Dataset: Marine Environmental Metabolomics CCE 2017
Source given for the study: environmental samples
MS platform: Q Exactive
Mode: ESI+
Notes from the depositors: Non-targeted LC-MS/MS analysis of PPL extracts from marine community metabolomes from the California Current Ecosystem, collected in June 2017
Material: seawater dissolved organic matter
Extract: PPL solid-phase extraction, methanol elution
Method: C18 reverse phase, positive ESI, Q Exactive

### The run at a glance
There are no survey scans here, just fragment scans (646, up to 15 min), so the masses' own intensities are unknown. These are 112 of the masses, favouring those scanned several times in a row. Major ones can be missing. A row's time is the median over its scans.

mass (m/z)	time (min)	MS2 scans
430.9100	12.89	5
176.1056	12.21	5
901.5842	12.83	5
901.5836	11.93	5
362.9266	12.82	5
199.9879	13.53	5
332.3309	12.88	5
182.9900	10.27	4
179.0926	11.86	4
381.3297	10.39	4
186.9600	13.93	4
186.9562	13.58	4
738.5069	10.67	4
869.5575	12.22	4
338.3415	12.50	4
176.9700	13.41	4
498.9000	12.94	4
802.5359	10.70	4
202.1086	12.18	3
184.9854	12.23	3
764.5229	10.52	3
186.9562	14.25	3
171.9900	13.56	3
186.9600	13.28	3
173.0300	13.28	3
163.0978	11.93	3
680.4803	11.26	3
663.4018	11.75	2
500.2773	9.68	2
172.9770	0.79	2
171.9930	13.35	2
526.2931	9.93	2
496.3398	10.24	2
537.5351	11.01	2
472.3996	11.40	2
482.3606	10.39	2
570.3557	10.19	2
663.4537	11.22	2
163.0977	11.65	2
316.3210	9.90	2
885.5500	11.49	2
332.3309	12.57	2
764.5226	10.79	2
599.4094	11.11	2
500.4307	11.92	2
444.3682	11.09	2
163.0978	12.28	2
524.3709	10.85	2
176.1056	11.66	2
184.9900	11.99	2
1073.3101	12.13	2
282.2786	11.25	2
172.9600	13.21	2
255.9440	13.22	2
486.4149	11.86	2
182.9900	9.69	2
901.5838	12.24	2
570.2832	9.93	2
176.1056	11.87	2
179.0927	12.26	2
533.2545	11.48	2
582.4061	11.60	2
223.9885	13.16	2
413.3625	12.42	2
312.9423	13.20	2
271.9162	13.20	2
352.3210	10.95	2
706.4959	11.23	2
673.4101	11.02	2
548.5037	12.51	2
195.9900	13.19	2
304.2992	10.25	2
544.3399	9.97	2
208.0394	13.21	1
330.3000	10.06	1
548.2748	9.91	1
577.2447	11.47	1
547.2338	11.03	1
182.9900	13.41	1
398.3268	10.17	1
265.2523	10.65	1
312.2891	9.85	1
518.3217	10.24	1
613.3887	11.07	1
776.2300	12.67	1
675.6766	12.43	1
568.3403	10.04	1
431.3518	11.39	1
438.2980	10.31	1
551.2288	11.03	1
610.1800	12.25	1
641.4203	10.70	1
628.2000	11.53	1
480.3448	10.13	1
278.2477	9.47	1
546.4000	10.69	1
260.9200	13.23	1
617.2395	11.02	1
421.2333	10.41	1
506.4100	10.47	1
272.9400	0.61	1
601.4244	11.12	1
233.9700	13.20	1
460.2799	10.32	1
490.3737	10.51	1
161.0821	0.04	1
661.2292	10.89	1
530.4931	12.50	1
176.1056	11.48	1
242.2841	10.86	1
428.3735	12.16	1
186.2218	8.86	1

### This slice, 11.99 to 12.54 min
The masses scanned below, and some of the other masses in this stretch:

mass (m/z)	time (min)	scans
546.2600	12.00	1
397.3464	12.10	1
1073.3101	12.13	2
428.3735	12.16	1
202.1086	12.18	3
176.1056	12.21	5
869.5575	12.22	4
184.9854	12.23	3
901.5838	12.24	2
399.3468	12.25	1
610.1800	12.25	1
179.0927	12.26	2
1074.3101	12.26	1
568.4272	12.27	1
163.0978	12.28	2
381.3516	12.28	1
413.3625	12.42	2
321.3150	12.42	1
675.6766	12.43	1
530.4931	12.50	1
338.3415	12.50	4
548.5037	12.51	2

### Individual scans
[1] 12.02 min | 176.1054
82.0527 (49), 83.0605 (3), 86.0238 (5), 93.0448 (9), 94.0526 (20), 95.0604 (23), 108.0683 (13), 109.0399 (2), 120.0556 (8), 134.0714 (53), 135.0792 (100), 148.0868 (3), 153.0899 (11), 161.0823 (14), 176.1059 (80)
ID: Low-mass fragments fit 161.0823 C8H9N4+, 134.0714 C7H8N3+, 120.0556 C6H6N3+. Formula: undetermined. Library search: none.

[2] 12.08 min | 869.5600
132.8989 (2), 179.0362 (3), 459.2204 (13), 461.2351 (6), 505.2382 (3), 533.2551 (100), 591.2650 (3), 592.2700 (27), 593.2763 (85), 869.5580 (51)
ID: Assigned product ions: 593.2763 C35H37N4O5+, 533.2551 C33H33N4O3+. Tentative composition C55H73N4O5+.
Chance of each structure for C55H72N4O5 [M+H]+:
- C=Cc1c(C)c2cc3nc(c4c5[nH]c(cc6nc(cc1[nH]2)C(C)=C6CC)c(C)c5C(=O)C4C(=O)OC)C(CCC(=O)OCC=C(C)CCC=C(C)CCCC(C)CCCC(C)C)C3C (in silico): 13%
- none of these: 87%

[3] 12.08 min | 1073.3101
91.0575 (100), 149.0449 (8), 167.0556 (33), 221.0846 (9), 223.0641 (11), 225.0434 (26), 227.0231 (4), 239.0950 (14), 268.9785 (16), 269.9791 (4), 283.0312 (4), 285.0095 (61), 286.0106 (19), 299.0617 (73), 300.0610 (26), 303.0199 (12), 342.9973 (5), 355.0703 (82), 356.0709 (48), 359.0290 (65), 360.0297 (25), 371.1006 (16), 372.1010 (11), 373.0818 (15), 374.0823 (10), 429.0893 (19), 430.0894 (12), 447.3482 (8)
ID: Likely siloxane background ion.

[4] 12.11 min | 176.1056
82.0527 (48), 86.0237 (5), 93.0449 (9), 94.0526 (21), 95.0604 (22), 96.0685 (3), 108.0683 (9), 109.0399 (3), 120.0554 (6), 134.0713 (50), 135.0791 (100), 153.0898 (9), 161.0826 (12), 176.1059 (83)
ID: Low-mass fragments fit 161.0826 C8H9N4+, 134.0713 C7H8N3+, 120.0554 C6H6N3+. Formula: undetermined. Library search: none.

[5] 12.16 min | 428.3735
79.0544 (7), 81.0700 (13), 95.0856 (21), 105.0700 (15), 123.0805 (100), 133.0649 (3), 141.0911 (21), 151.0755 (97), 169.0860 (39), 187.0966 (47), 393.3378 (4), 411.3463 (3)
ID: Assigned ions: 187.0966 C9H15O4+, 169.0860 C9H13O3+, 151.0755 C9H11O2+, 141.0911 C8H13O2+, 123.0805 C8H11O+, 95.0856 C7H11+. Composition C25H50NO4+; not identified further.

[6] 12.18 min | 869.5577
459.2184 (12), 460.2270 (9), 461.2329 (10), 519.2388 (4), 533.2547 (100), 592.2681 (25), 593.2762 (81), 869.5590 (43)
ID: Assigned ions: 593.2762 C35H37N4O5+, 533.2547 C33H33N4O3+. Tentative composition C55H73N4O5+.
Chance of each structure for C55H72N4O5 [M+H]+:
- C=Cc1c(C)c2cc3nc(c4c5[nH]c(cc6nc(cc1[nH]2)C(C)=C6CC)c(C)c5C(=O)C4C(=O)OC)C(CCC(=O)OCC=C(C)CCC=C(C)CCCC(C)CCCC(C)C)C3C (in silico): 13%
- none of these: 87%

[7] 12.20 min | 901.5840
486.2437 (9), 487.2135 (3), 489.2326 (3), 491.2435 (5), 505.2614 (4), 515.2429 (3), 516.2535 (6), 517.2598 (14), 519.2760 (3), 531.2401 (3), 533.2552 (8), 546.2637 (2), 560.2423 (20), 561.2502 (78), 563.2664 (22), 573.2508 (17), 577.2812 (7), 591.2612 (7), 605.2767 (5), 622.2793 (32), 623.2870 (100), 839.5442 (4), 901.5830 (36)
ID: Peaks explained: 623.2870 C36H39N4O6+, 573.2508 C35H33N4O4+, 563.2664 C34H35N4O4+, 561.2502 C34H33N4O4+, 560.2423 C36H34NO5+, 486.2437 C34H32NO2+. Ion C56H77N4O6+, likely [M+H]+ of C56H76N4O6; structure open. Likely class: Tetrapyrroles and derivatives.

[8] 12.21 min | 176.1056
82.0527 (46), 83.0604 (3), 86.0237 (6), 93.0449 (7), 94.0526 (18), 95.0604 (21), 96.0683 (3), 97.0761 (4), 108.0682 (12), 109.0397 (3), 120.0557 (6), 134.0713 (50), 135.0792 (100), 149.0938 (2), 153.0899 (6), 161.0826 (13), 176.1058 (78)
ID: Low-mass fragments fit 161.0826 C8H9N4+, 134.0713 C7H8N3+, 120.0557 C6H6N3+. Formula: undetermined. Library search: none.

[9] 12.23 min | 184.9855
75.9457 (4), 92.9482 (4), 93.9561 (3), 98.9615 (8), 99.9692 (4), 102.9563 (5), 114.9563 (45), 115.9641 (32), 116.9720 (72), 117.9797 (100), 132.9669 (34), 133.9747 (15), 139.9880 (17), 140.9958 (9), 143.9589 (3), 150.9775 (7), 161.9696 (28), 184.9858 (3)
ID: Likely inorganic or metal-containing ion.

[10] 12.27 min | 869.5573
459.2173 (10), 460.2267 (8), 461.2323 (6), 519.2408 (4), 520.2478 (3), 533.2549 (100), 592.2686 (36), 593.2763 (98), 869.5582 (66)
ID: Fragment formulas: 593.2763 C35H37N4O5+, 533.2549 C33H33N4O3+, 460.2267 C32H30NO2+. Tentative composition C55H73N4O5+.
Chance of each structure for C55H72N4O5 [M+H]+:
- C=Cc1c(C)c2cc3nc(c4c5[nH]c(cc6nc(cc1[nH]2)C(C)=C6CC)c(C)c5C(=O)C4C(=O)OC)C(CCC(=O)OCC=C(C)CCC=C(C)CCCC(C)CCCC(C)C)C3C (in silico): 13%
- none of these: 87%

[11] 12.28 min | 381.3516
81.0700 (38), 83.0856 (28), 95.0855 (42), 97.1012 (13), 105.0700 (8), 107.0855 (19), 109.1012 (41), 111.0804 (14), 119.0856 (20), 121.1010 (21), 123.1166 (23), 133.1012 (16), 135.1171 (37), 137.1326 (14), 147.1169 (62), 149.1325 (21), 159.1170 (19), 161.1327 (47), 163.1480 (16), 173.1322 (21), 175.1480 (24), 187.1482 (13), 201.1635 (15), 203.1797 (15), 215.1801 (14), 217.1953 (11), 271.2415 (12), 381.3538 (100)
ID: Assigned ions: 161.1327 C12H17+, 147.1169 C11H15+, 135.1171 C10H15+, 109.1012 C8H13+, 95.0855 C7H11+, 81.0700 C6H9+. Composition C28H45+; not identified further. Likely class: Steroids and steroid derivatives.

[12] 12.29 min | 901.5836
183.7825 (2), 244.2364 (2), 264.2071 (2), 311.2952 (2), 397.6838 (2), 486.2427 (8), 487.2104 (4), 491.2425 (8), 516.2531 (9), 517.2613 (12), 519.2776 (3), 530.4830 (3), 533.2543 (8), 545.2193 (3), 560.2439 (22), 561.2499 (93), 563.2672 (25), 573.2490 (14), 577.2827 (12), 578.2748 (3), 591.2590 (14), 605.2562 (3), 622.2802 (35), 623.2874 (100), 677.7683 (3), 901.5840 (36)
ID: Fragment formulas: 623.2874 C36H39N4O6+, 561.2499 C34H33N4O4+. Tentative composition C56H77N4O6+.

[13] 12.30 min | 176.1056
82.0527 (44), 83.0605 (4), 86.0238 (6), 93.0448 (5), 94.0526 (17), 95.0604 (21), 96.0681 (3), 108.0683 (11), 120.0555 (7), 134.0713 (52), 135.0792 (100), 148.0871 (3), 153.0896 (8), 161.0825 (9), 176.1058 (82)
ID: Low-mass fragments fit 161.0825 C8H9N4+, 134.0713 C7H8N3+, 120.0555 C6H6N3+. Formula: undetermined. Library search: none.

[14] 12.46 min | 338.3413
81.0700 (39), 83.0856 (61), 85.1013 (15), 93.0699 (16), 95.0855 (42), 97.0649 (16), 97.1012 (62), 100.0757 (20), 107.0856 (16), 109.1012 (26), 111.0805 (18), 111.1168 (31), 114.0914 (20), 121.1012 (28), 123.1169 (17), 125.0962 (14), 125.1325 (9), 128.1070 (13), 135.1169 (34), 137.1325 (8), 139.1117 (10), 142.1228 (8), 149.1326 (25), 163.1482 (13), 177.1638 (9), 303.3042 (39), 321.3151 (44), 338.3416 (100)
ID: Peaks explained: 97.1012 C7H13+, 83.0856 C6H11+. Composition C22H44NO+; not identified further. Likely class: Fatty Acyls.

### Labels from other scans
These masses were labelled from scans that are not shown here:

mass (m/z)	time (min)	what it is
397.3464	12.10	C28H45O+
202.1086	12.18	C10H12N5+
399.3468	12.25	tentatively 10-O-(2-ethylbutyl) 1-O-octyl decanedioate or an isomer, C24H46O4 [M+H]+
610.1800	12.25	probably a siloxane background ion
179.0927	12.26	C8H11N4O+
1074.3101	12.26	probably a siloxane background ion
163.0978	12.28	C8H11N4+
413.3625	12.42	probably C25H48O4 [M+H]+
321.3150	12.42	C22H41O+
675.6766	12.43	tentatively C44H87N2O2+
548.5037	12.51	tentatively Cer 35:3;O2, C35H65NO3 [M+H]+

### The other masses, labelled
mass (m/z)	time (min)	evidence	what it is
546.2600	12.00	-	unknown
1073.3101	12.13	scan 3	probably a siloxane background ion
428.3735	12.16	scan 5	C25H50NO4+
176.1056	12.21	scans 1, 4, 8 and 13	unknown
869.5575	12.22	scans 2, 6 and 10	tentatively C55H73N4O5+
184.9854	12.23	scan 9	probably an inorganic or metal-containing ion
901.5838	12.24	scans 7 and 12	probably C56H76N4O6 [M+H]+
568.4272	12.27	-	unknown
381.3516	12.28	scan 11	C28H45+
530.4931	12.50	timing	probably [M+H-H2O]+ of the molecule that gives 548.5037 (tentatively Cer 35:3;O2)
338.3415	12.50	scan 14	C22H44NO+

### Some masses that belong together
- At 12.51 min, 2 masses probably come from one molecule, tentatively Cer 35:3;O2 (C35H65NO3): 548.5037 [M+H]+ and 530.4931 [M+H-H2O]+.